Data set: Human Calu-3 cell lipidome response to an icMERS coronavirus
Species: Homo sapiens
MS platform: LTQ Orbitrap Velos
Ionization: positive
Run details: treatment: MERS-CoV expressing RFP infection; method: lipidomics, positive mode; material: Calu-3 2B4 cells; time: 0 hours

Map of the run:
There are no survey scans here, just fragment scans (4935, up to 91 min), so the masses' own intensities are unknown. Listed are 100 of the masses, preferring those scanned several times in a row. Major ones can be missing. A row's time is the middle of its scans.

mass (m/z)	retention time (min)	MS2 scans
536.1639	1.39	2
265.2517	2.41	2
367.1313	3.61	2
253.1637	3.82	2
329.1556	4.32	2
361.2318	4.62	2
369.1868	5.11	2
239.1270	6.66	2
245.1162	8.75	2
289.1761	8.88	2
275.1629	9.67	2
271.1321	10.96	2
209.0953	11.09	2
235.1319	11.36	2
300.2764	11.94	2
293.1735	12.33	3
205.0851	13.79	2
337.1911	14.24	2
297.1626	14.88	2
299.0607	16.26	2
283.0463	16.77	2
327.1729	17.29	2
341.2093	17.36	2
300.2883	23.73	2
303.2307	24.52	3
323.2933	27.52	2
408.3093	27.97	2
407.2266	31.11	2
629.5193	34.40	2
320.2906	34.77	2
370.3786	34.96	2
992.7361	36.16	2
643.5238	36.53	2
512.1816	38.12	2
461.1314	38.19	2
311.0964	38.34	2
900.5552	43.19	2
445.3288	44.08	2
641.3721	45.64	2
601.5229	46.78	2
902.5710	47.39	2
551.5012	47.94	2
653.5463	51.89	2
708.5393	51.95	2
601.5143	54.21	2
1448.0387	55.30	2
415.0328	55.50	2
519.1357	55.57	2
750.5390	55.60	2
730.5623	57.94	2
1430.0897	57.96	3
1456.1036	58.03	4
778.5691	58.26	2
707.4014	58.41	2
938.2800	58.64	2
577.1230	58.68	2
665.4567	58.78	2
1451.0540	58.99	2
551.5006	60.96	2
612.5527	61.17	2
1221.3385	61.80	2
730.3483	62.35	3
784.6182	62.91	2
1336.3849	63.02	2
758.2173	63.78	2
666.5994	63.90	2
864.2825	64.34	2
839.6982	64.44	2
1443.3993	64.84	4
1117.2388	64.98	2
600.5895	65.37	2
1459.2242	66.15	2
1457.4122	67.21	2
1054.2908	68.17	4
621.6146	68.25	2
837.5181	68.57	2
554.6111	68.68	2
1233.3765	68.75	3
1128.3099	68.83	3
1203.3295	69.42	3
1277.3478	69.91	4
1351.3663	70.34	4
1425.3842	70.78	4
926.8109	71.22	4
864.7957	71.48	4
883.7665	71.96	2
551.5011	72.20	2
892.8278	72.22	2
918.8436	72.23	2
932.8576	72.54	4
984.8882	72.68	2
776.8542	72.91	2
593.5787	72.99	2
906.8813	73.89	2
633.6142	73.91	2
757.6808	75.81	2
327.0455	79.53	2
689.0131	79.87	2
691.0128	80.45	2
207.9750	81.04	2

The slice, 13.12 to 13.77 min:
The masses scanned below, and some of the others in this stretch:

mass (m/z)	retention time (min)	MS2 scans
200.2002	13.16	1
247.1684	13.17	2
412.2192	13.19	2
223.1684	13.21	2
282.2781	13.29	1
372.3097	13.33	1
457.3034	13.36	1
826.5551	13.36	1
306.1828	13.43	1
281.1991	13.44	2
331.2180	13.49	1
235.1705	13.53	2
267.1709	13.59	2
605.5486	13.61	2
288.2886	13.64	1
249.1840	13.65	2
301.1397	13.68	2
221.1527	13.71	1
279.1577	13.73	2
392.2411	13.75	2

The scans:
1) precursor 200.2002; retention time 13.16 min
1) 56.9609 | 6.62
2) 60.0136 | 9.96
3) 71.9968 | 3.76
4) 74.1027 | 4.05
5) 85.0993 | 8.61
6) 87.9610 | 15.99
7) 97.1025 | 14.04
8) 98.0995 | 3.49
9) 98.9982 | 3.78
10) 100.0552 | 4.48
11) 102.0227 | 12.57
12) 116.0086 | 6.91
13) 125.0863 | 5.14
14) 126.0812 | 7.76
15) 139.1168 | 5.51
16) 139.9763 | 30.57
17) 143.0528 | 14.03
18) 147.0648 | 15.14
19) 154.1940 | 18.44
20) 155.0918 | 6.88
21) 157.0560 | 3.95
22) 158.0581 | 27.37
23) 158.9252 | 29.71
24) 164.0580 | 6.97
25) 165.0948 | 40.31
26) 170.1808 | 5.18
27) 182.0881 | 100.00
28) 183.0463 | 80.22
Ion formula probably C12H26NO+. Much of the strong signal is not assigned to this ion.

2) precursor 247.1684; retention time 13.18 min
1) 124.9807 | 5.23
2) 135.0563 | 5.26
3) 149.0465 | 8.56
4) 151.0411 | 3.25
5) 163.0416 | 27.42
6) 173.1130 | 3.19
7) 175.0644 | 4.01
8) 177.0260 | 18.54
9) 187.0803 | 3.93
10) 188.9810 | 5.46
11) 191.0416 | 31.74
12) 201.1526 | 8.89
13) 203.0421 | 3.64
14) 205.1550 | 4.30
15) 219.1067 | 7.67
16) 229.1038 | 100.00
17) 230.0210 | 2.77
Composition C16H23O2+; not identified further. This scan alone may not settle the call. Much of the strong signal is not assigned to this ion.

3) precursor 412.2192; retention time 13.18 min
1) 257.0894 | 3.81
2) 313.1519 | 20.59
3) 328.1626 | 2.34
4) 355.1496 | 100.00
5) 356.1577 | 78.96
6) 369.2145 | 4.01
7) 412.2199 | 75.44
Ion formula probably C21H31N3NaO4+. This ion alone may not settle the call.
Annotated peaks: 313.1519 = C16H22N2NaO3+ (loss of C5H9NO) | 355.1496 = C17H22N3NaO4+• | 356.1577 = C17H23N3NaO4+ (loss of C4H8) | 369.2145 = C20H30N2NaO3+ (loss of HNCO) | 412.2199 = C21H31N3NaO4+ precursor

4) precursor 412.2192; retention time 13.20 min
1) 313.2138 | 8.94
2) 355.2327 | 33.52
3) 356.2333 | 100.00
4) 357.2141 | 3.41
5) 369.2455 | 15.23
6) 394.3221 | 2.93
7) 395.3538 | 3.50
Ion formula probably C21H31N3NaO4+. This ion alone may not settle the call.
Annotated peaks: 313.2138 = C19H30NaO2+ (loss of C2HN3O2)

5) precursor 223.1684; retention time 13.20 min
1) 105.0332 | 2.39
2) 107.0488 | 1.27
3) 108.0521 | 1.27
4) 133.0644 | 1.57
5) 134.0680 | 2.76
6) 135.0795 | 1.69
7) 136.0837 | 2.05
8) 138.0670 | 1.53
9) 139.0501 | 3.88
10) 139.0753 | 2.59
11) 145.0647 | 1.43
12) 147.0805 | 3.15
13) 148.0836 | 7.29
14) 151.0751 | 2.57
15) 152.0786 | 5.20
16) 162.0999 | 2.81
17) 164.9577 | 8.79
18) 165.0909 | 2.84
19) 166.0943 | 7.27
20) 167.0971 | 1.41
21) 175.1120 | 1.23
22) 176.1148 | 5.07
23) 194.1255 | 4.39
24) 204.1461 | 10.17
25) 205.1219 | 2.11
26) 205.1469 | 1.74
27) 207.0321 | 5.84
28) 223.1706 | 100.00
Low-mass fragments fit 107.0488 C7H7O+. Formula: undetermined. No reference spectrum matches.

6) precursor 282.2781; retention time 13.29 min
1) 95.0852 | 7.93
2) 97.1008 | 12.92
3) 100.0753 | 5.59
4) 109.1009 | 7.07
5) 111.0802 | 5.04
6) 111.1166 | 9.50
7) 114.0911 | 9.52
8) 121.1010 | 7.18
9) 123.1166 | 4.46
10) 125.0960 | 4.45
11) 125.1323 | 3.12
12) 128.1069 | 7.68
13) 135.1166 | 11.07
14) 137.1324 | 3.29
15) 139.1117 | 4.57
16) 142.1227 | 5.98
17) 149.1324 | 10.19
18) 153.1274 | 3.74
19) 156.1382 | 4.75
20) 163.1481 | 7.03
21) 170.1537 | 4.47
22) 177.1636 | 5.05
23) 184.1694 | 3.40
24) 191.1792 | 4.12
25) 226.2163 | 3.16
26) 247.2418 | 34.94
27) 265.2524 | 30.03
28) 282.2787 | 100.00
A weak lead: FA 18:1 amide, C18H35NO, [M+H]+.
Annotated peaks: 95.0852 = C7H11+ | 97.1008 = C7H13+ | 100.0753 = C5H10NO+ | 109.1009 = C8H13+ | 111.0802 = C7H11O+ | 111.1166 = C8H15+ | 114.0911 = C6H12NO+ | 121.1010 = C9H13+ | 123.1166 = C9H15+ | 125.0960 = C8H13O+ | 125.1323 = C9H17+ | 128.1069 = C7H14NO+ | 135.1166 = C10H15+ | 137.1324 = C10H17+ | 139.1117 = C9H15O+ | 142.1227 = C8H16NO+ | 149.1324 = C11H17+ | 153.1274 = C10H17O+ | 156.1382 = C9H18NO+ | 170.1537 = C10H20NO+ | 184.1694 = C11H22NO+ (loss of C7H14) | 226.2163 = C14H28NO+ (loss of C4H8) | 247.2418 = C18H31+ (loss of H2O + NH3) | 265.2524 = C18H33O+ (loss of NH3) | 282.2787 = C18H36NO+ precursor

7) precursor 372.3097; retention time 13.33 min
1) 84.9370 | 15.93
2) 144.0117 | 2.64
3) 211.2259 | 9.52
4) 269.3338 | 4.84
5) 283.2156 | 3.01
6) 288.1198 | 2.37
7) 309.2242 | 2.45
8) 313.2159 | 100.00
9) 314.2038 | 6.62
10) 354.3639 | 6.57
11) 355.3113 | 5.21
Ion formula probably C21H42NO4+. This scan alone may not settle the call. Much of the strong signal is not assigned to this ion.

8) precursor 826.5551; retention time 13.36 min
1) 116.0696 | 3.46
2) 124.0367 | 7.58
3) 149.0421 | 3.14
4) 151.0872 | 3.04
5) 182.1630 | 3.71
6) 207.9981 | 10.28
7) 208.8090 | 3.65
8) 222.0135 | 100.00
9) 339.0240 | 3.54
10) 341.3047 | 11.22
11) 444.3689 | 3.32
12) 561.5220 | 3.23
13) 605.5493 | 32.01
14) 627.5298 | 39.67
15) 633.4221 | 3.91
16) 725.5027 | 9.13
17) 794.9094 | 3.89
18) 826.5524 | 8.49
Ion formula probably C43H82NNaO10P+.
Ranked candidates for C43H82NO10P [M+Na]+: CCCCCCCCC=CCCCCCCCC(=O)OC(COC(=O)CCCCCCCCCCCCCCCCC)COP(=O)(O)OCCNCC(=O)O, p=7% | PT(18:0/18:1(9Z)), CCCCCCCCC=CCCCCCCCC(=O)OC(COC(=O)CCCCCCCCCCCCCCCCC)COP(=O)(O)OC(C)C(N)C(=O)O, p=6% | other, p=87%
Annotated peaks: 124.0367 = C4H7NNaO2+ | 207.9981 = C3H8NNaO6P+ | 222.0135 = C4H10NNaO6P+ | 341.3047 = C21H41O3+ | 627.5298 = C39H72NaO4+ | 826.5524 = C43H82NNaO10P+ precursor

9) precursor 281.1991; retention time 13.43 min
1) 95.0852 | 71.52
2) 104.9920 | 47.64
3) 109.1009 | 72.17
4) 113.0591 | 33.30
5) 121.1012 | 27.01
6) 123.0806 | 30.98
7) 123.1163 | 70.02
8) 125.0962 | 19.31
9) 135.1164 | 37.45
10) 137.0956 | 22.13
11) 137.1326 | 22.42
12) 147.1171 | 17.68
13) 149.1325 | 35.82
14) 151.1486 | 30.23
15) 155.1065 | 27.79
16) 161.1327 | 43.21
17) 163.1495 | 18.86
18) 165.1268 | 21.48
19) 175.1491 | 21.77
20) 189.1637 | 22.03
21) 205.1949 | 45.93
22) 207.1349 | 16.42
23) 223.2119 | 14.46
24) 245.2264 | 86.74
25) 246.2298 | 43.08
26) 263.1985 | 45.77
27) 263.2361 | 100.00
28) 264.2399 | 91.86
Low-mass fragments fit 161.1327 C12H17+, 151.1486 C11H19+, 149.1325 C11H17+, 147.1171 C11H15+, 137.1326 C10H17+, 135.1164 C10H15+, 123.1163 C9H15+, 121.1012 C9H13+, 109.1009 C8H13+, 95.0852 C7H11+. Formula: undetermined. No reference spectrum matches.

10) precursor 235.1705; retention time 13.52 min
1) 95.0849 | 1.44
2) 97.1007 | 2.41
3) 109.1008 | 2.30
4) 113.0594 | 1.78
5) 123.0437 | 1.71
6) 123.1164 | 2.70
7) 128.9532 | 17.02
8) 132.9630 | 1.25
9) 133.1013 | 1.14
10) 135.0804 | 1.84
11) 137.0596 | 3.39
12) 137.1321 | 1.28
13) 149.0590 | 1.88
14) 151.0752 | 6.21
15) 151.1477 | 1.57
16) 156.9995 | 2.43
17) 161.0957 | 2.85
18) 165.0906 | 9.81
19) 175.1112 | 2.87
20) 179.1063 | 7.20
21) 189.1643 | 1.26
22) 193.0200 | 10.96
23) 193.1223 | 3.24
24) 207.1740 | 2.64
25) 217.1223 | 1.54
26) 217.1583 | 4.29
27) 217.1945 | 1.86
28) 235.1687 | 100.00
Low-mass fragments fit 151.1477 C11H19+, 137.1321 C10H17+, 135.0804 C9H11O+, 133.1013 C10H13+, 123.1164 C9H15+, 113.0594 C6H9O2+, 109.1008 C8H13+, 97.1007 C7H13+, 95.0849 C7H11+. Formula: undetermined. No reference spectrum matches.

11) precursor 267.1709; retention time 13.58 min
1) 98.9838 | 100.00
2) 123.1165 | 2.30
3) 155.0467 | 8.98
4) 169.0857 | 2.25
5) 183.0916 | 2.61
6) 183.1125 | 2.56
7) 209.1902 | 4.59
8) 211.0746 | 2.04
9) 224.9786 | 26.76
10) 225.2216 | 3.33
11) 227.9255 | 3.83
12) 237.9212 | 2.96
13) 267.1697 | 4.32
Likely Tributyl phosphate, CCCCOP(=O)(OCCCC)OCCCC or a close isomer (C12H27O4P, [M+H]+). This scan alone may not settle the call.
Ranked candidates for C12H27O4P [M+H]+: Tributyl phosphate, CCCCOP(=O)(OCCCC)OCCCC, p=13% | Dodecyl dihydrogen phosphate, CCCCCCCCCCCCOP(=O)(O)O, p=3% | other, p=84%
Annotated peaks: 98.9838 = H4O4P+ | 155.0467 = C4H12O4P+ | 267.1697 = C12H28O4P+ precursor

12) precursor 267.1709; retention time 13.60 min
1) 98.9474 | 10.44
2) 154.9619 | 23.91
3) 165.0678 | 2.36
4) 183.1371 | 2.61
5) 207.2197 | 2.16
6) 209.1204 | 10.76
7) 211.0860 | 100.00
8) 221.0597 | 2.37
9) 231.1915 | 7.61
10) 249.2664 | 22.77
Ion formula probably C12H28O4P+. This scan alone may not settle the call. Much of the strong signal is not assigned to this ion.

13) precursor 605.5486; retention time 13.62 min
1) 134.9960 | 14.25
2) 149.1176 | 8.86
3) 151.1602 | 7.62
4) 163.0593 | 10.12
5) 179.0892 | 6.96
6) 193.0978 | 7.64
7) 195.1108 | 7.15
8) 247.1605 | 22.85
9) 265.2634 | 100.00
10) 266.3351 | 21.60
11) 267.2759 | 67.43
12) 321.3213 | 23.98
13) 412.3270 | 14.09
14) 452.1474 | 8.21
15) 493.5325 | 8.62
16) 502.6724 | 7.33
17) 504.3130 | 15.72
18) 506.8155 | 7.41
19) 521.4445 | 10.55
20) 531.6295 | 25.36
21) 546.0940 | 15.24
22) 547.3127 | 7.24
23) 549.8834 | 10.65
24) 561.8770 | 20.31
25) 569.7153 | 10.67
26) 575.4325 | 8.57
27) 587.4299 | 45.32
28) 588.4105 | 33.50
Composition C39H73O4+; not identified further. This scan alone may not settle the call.

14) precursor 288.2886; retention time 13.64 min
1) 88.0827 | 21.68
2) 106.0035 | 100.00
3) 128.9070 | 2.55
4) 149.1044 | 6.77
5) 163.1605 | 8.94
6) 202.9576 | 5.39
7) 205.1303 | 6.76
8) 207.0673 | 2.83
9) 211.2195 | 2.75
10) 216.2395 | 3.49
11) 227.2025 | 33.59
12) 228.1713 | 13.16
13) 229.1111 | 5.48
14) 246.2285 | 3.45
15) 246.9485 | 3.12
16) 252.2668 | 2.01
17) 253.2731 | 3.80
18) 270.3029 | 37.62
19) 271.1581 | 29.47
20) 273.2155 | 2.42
Ion formula probably C17H38NO2+. Much of the strong signal is not assigned to this ion.

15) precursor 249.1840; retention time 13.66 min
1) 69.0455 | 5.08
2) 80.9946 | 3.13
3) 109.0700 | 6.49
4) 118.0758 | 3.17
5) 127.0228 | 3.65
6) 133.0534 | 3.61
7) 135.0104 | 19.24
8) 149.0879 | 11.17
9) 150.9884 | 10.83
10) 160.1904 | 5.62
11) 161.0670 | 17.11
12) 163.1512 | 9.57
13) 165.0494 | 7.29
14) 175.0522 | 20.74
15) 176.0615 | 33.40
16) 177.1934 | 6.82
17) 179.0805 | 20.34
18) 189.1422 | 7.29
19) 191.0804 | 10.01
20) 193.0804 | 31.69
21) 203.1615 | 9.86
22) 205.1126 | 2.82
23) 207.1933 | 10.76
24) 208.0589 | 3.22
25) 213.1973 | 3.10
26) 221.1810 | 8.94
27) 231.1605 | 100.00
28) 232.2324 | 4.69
Composition C16H25O2+; not identified further. This scan alone may not settle the call. Much of the strong signal is not assigned to this ion.

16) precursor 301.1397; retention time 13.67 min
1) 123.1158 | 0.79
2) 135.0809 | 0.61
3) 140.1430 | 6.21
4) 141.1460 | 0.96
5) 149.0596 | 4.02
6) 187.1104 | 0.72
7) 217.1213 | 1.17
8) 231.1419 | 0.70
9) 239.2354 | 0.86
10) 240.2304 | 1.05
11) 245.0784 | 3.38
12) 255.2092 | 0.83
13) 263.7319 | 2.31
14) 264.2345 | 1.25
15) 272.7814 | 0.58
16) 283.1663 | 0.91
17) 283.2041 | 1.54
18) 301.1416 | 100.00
Ion formula probably C16H22NaO4+.

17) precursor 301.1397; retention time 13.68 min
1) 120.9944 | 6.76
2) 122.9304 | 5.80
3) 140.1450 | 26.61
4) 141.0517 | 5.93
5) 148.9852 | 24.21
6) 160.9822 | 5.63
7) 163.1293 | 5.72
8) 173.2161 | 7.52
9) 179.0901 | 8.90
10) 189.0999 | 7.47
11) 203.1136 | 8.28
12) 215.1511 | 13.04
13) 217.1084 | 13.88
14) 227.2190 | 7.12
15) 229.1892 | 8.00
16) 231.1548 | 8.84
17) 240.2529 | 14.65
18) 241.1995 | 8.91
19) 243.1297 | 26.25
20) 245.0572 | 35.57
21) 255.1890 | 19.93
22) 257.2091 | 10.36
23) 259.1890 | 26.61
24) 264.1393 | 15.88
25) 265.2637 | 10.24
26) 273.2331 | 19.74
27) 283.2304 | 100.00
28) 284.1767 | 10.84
Ion formula probably C16H22NaO4+. Much of the strong signal is not assigned to this ion.

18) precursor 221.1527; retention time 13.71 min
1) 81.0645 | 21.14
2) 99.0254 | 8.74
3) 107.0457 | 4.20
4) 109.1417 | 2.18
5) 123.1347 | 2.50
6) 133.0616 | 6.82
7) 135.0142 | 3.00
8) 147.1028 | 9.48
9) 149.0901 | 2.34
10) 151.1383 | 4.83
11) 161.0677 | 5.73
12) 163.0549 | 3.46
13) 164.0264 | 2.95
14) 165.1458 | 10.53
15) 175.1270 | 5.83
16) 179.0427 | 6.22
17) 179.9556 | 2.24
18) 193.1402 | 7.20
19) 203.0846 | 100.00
Composition C14H21O2+; not identified further. This scan alone may not settle the call. Much of the strong signal is not assigned to this ion.

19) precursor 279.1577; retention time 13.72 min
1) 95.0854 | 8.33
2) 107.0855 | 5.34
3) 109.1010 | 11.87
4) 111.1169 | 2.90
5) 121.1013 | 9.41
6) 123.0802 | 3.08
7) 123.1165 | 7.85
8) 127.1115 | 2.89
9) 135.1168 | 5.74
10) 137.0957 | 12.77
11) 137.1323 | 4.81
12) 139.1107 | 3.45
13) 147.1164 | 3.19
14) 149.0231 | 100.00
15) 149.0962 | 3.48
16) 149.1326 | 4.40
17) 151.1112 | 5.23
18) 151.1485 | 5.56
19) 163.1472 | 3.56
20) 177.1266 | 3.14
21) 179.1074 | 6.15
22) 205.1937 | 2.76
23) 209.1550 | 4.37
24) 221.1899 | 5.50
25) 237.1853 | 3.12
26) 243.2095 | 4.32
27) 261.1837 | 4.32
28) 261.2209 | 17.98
C16H23O4+; most likely C16H22O4 as [M+H]+. No structure assigned. Likely class: Benzene and substituted derivatives.
Ranked candidates for C16H22O4 [M+H]+: Dibutyl phthalate, CCCCOC(=O)c1ccccc1C(=O)OCCCC, p=20% | MEHP, CCCCC(CC)COC(=O)c1ccccc1C(=O)O, p=8% | Diisobutyl phthalate, CC(C)COC(=O)c1ccccc1C(=O)OCC(C)C, p=7% | Octyl hydrogen phthalate, CCCCCCCCOC(=O)c1ccccc1C(=O)O, p=6% | 2-octan-2-yloxycarbonylbenzoic acid, CCCCCCC(C)OC(=O)c1ccccc1C(=O)O, p=3% | other, p=56%
Annotated peaks: 95.0854 = C7H11+ | 107.0855 = C8H11+ | 109.1010 = C8H13+ | 121.1013 = C9H13+ | 123.1165 = C9H15+ | 135.1168 = C10H15+ | 137.0957 = C9H13O+ | 137.1323 = C10H17+ | 149.0231 = C8H5O3+ | 149.1326 = C11H17+ | 151.1112 = C10H15O+ | 151.1485 = C11H19+

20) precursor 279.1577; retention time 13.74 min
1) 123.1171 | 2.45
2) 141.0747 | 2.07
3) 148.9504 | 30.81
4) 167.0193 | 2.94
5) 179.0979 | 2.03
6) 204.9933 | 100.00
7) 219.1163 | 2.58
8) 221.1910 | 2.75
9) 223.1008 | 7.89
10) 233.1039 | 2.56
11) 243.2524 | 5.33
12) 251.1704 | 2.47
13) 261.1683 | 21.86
Composition C16H23O4+; not identified further. This scan alone may not settle the call. Much of the strong signal is not assigned to this ion.

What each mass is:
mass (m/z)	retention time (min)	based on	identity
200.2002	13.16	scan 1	tentatively C12H26NO+ (the spectrum may be mixed)
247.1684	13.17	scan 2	probably C16H23O2+ (the spectrum may be mixed)
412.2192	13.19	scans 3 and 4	tentatively C21H31N3NaO4+
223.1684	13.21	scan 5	unknown
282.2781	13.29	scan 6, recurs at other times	tentatively FA 18:1 amide, C18H35NO [M+H]+, usually a lab contaminant (perhaps background, or a peak's tail)
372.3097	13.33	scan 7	tentatively C21H42NO4+ (the spectrum may be mixed)
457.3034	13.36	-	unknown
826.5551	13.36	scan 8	tentatively C43H82NNaO10P+
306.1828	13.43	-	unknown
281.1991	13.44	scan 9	unknown
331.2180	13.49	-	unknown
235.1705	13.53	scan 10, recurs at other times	unknown (perhaps background, or a peak's tail)
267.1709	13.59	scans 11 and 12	likely Tributyl phosphate or an isomer, C12H27O4P [M+H]+, usually a lab contaminant
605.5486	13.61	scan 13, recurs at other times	probably C39H73O4+ (perhaps background, or a peak's tail)
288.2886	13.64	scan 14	tentatively C17H38NO2+ (the spectrum may be mixed)
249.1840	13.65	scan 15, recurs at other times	probably C16H25O2+ (the spectrum may be mixed) (perhaps background, or a peak's tail)
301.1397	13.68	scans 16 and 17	tentatively C16H22NaO4+
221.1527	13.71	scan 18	probably C14H21O2+ (the spectrum may be mixed)
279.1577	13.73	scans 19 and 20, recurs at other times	probably C16H22O4 [M+H]+ (perhaps background, or a peak's tail)
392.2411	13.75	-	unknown